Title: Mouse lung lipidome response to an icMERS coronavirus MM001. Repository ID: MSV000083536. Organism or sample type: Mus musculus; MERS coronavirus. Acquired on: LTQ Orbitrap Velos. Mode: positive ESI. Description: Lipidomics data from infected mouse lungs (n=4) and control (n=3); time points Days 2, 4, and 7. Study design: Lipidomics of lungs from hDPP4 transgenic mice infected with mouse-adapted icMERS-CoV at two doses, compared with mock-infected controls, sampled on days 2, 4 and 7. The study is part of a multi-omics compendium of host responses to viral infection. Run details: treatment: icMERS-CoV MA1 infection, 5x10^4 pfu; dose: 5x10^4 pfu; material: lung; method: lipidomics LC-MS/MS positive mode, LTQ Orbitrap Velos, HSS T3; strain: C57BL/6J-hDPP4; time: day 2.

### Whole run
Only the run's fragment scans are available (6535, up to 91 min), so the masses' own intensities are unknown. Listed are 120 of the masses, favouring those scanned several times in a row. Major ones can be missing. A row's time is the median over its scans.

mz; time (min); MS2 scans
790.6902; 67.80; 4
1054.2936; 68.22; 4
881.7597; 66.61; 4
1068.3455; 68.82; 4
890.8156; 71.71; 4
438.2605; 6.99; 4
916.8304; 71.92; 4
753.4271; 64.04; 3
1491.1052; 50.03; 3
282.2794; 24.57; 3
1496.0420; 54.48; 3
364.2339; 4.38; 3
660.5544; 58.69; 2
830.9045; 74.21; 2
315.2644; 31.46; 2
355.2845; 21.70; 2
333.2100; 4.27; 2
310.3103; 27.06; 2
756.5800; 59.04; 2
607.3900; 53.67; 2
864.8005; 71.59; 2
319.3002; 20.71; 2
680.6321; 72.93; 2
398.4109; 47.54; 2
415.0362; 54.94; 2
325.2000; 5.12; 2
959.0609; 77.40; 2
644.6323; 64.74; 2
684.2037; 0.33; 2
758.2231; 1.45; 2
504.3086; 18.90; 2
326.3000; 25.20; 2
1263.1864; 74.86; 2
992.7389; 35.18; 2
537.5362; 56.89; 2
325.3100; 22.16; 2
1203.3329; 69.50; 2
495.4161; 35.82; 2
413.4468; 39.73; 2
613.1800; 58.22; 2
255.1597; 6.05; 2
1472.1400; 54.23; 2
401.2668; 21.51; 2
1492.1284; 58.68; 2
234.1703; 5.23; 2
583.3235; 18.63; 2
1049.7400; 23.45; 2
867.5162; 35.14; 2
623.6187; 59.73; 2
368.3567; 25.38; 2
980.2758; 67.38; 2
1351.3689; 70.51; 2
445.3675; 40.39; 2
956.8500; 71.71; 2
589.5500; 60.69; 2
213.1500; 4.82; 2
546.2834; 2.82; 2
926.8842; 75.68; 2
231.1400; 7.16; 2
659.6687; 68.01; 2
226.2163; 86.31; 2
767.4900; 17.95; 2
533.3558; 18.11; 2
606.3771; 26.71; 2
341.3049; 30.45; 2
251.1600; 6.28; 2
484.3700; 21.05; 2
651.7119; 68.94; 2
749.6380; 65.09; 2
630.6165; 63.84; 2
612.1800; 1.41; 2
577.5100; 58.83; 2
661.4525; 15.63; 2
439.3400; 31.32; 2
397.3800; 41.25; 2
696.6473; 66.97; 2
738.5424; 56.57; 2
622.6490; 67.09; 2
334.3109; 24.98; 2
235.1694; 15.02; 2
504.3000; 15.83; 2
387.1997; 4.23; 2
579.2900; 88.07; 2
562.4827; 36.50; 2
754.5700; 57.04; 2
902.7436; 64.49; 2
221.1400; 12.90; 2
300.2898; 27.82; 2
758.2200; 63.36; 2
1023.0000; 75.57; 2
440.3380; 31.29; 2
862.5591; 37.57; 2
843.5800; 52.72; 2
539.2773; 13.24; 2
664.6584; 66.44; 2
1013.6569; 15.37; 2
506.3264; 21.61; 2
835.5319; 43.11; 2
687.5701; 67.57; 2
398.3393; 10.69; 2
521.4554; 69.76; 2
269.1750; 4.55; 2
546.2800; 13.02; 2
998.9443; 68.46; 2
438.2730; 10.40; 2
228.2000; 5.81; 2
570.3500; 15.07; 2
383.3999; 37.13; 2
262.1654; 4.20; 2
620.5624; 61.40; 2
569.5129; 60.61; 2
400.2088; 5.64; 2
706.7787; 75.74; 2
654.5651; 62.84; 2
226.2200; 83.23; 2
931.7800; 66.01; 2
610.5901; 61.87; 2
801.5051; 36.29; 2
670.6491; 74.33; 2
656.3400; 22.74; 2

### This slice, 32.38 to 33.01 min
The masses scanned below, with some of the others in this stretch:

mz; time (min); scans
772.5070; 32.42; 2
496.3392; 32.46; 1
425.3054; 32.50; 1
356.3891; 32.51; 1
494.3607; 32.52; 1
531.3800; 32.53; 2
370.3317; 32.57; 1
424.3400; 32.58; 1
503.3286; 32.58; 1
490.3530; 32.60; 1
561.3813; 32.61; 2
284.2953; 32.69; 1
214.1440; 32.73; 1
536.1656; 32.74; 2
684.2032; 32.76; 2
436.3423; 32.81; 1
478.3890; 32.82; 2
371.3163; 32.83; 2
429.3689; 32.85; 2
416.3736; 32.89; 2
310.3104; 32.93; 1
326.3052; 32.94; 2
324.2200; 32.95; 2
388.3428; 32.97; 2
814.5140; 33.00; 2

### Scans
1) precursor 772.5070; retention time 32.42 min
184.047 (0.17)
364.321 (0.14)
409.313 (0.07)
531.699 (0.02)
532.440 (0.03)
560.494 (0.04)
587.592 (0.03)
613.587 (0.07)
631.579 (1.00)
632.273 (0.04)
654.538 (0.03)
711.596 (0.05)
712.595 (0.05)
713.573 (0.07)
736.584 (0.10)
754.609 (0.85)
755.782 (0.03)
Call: Ion formula C41H75NO10P+; adduct and structure open. This scan alone may not settle the call. Much of the strong signal is not assigned to this ion.

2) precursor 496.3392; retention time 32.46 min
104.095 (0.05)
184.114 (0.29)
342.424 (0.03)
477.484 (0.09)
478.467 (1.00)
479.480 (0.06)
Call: Best ion formula, uncertain: C24H51NO7P+. Much of the strong signal is not assigned to this ion.

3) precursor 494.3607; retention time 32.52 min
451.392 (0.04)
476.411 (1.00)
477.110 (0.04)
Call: Ion formula C25H53NO6P+; adduct and structure open. This scan alone may not settle the call. Much of the strong signal is not assigned to this ion.

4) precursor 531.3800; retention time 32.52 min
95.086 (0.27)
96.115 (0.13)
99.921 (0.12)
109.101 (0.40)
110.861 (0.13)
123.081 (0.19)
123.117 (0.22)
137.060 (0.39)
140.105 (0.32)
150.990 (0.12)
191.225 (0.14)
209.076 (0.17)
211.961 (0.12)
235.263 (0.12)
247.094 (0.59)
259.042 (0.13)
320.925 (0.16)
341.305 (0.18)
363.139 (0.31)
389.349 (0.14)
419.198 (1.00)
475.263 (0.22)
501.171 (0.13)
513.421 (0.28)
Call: Low-mass fragments fit 123.117 C9H15+, 109.101 C8H13+, 95.086 C7H11+.

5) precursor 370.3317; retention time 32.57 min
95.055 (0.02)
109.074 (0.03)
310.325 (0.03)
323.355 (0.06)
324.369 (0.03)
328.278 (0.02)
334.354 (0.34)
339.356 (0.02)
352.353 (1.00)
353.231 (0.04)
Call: Ion formula C22H44NO3+; adduct and structure open. This scan alone may not settle the call. Much of the strong signal is not assigned to this ion.

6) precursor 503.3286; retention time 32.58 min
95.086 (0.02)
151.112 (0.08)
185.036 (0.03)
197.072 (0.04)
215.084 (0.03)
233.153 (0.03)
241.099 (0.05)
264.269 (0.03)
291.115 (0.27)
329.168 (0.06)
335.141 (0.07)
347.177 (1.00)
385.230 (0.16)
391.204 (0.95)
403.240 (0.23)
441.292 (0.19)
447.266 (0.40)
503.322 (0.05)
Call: C30H48O4P+; most likely C30H47O4P as [M+H]+. No structure assigned.
Peak formulas, by exact mass:
447.266 C26H40O4P+ (loss of C4H8)
403.240 C24H36O3P+ (loss of C6H12O)
391.204 C22H32O4P+ (loss of C8H16)
347.177 C20H28O3P+ (loss of C10H20O)
335.141 C18H24O4P+ (loss of C12H24)
291.115 C16H20O3P+
241.099 C12H18O3P+
151.112 C10H15O+
Possible structures for C30H47O4P [M+H]+ (probability):
0.42 bis(2,4-ditert-butylphenyl) 2-hydroxyethyl phosphite, CC(C)(C)c1ccc(OP(OCCO)Oc2ccc(C(C)(C)C)cc2C(C)(C)C)c(C(C)(C)C)c1
0.58 other

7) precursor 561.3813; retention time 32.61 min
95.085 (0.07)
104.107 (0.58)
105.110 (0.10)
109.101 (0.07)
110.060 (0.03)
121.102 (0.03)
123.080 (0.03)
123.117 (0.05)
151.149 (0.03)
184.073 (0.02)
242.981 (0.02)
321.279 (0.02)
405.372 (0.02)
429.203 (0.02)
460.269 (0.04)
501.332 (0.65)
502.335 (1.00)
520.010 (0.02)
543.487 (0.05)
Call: Low-mass fragments fit 109.101 C8H13+, 104.107 C5H14NO+, 95.085 C7H11+. Possible markers: 104.107 (choline).

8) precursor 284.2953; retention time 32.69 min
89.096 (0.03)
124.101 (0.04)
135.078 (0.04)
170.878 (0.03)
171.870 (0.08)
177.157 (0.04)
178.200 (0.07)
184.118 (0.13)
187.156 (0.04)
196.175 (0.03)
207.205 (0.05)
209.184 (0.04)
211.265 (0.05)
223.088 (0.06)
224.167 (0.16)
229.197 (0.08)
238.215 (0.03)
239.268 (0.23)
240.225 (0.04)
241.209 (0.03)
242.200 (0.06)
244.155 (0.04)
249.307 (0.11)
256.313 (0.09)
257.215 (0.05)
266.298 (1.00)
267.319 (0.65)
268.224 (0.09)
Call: Best ion formula, uncertain: C18H38NO+. Much of the strong signal is not assigned to this ion.

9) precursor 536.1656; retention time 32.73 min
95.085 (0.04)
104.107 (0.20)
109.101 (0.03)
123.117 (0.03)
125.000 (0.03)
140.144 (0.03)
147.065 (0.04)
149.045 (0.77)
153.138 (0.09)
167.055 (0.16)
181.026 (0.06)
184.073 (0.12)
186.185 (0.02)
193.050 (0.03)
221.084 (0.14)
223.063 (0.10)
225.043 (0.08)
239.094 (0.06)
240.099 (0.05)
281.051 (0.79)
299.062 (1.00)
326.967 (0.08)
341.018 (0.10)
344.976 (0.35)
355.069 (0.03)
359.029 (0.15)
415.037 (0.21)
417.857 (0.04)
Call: Low-mass fragments fit 153.138 C9H17N2+, 104.107 C5H14NO+. Possible markers: 104.107 (choline).

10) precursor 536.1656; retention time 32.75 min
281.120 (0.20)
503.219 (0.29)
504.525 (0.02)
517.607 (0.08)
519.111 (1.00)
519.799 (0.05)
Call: Reads as siloxane background ion. This scan alone may not settle the call.

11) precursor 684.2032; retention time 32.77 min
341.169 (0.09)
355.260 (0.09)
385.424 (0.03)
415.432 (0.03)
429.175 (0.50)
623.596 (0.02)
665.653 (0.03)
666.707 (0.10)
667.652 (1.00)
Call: Reads as siloxane background ion. This scan alone may not settle the call.

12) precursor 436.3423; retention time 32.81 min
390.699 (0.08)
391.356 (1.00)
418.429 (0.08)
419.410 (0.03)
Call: Best ion formula, uncertain: C26H46NO4+. Much of the strong signal is not assigned to this ion.

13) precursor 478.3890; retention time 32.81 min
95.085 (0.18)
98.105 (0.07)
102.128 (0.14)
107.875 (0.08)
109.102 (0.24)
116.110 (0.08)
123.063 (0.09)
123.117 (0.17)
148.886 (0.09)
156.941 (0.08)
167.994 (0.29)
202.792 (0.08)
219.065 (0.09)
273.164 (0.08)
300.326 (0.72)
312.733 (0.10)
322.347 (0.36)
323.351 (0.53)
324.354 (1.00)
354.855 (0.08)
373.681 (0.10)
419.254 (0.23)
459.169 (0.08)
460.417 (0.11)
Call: Low-mass fragments fit 123.117 C9H15+, 109.102 C8H13+, 102.128 C6H16N+, 95.085 C7H11+.

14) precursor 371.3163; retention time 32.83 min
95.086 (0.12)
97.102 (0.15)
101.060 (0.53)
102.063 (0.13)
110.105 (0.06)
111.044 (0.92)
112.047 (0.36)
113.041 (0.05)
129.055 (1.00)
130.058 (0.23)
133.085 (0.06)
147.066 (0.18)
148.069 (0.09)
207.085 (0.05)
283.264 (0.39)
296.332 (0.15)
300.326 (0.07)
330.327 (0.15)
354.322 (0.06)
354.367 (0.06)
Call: Tentatively Di(2-ethylhexyl) adipate, CCCCC(CC)COC(=O)CCCCC(=O)OCC(CC)CCCC (C22H42O4, [M+H]+). Likely class: Fatty Acyls.
Peak formulas, by exact mass:
283.264 C18H35O2+ (loss of C4H8O2)
147.066 C6H11O4+
129.055 C6H9O3+
111.044 C6H7O2+
101.060 C5H9O2+
97.102 C7H13+
95.086 C7H11+
Possible structures for C22H42O4 [M+H]+ (probability):
0.68 Di(2-ethylhexyl) adipate, CCCCC(CC)COC(=O)CCCCC(=O)OCC(CC)CCCC
0.08 Dioctyl adipate, CCCCCCCCOC(=O)CCCCC(=O)OCCCCCCCC
0.24 other

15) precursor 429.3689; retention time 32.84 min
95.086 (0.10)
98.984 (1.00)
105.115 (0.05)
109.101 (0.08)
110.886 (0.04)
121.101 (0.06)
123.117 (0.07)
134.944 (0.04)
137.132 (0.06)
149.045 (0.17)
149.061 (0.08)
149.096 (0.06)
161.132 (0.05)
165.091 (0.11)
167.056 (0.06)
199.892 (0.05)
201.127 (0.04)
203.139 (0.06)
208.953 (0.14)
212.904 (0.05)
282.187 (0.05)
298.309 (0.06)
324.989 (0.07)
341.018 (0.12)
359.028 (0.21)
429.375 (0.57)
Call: Reads as siloxane background ion.

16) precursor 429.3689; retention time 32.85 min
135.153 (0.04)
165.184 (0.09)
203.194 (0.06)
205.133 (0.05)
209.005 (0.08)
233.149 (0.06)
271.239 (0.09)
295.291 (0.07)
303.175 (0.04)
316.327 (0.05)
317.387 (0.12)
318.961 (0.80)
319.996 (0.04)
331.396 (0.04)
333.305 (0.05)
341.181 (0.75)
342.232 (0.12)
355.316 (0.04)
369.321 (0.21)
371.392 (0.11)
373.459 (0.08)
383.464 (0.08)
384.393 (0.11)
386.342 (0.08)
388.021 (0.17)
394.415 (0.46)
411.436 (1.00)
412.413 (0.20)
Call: Reads as siloxane background ion. This scan alone may not settle the call.

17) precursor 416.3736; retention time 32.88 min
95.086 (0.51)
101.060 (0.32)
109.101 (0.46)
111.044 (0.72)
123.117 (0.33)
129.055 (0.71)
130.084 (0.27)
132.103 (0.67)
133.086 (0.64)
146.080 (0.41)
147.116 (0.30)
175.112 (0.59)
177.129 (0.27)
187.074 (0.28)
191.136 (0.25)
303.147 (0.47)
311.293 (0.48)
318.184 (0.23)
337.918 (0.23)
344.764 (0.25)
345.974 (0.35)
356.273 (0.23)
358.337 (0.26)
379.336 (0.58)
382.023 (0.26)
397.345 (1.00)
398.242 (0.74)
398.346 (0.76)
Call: Ion formula C24H50NO4+; adduct and structure open. Likely class: Fatty Acyls. This scan alone may not settle the call.
Peak formulas, by exact mass:
311.293 C20H39O2+ (loss of C4H11NO2)
177.129 C12H17O+
175.112 C12H15O+
147.116 C11H15+
146.080 C6H12NO3+
132.103 C6H14NO2+
129.055 C6H9O3+
123.117 C9H15+
111.044 C6H7O2+
109.101 C8H13+
101.060 C5H9O2+
95.086 C7H11+

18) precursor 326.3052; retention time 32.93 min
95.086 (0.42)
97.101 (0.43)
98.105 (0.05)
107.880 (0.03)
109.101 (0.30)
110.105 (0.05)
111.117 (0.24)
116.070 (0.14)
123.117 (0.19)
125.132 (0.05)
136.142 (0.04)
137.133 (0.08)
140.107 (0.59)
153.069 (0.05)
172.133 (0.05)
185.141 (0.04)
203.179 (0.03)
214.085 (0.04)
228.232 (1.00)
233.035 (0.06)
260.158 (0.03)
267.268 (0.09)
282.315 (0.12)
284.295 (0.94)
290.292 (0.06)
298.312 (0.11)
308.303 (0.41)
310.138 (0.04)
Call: C20H40NO2+; most likely C20H39NO2 as [M+H]+. No structure assigned.
Peak formulas, by exact mass:
298.312 C19H40NO+ (loss of CO)
284.295 C18H38NO+ (loss of C2H2O)
282.315 C19H40N+ (loss of CO2)
267.268 C18H35O+ (loss of C2H5NO)
228.232 C14H30NO+ (loss of C6H10O)
172.133 C9H18NO2+ (loss of C11H22)
140.107 C8H14NO+ (loss of C12H26O)
137.133 C10H17+ (loss of C10H23NO2)
125.132 C9H17+
123.117 C9H15+
116.070 C5H10NO2+
111.117 C8H15+
109.101 C8H13+
97.101 C7H13+
95.086 C7H11+

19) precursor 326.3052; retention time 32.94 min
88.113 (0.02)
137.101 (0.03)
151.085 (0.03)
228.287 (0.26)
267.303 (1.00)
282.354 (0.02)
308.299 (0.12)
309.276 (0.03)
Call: Ion formula C20H40NO2+; adduct and structure open.
Peak formulas, by exact mass:
267.303 C19H39+ (loss of CHNO2)

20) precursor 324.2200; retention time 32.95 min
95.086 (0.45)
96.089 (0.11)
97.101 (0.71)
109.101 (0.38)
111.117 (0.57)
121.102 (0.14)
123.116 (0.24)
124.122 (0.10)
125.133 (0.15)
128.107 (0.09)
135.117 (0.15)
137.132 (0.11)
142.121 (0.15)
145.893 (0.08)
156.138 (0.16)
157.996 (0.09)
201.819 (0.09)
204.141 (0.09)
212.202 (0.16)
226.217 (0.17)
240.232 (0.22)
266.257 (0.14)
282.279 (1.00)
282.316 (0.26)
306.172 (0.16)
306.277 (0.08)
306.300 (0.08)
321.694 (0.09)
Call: Low-mass fragments fit 135.117 C10H15+, 125.133 C9H17+, 121.102 C9H13+, 111.117 C8H15+, 109.101 C8H13+, 97.101 C7H13+, 95.086 C7H11+.

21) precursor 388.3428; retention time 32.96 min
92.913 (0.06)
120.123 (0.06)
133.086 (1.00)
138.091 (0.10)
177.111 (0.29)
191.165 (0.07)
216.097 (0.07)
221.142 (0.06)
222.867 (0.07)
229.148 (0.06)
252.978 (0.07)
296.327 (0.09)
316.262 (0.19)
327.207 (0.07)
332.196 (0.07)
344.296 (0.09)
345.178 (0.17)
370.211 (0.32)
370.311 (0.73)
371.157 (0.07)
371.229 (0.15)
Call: Best ion formula, uncertain: C22H46NO4+.
Peak formulas, by exact mass:
191.165 C10H23O3+ (loss of C12H23NO)
138.091 C8H12NO+

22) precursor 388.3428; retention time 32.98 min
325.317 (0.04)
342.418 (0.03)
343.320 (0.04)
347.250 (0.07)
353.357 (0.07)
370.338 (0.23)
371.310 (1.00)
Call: Best ion formula, uncertain: C22H46NO4+. This scan alone may not settle the call. Much of the strong signal is not assigned to this ion.

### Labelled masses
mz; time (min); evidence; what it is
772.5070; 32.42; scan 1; probably C41H75NO10P+ (the spectrum may be mixed)
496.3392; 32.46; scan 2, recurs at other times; tentatively C24H51NO7P+ (the spectrum may be mixed) (perhaps background, or a peak's tail)
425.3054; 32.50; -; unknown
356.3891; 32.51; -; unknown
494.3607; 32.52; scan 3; probably C25H53NO6P+ (the spectrum may be mixed)
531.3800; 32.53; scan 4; unknown
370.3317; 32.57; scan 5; probably C22H44NO3+ (the spectrum may be mixed)
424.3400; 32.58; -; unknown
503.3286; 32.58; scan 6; probably C30H47O4P [M+H]+
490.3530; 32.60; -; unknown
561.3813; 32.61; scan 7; unknown
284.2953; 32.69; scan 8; tentatively C18H38NO+ (the spectrum may be mixed)
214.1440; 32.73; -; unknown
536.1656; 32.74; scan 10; probably a siloxane background ion
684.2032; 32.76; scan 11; probably a siloxane background ion
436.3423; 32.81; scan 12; tentatively C26H46NO4+ (the spectrum may be mixed)
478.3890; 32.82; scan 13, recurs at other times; unknown (perhaps background, or a peak's tail)
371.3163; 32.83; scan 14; tentatively Di(2-ethylhexyl) adipate, C22H42O4 [M+H]+, usually a lab contaminant
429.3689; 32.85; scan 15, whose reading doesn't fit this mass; unknown
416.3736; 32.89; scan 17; probably C24H50NO4+
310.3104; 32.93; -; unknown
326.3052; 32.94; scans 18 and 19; probably C20H39NO2 [M+H]+
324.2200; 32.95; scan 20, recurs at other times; unknown (perhaps background, or a peak's tail)
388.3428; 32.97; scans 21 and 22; tentatively C22H46NO4+
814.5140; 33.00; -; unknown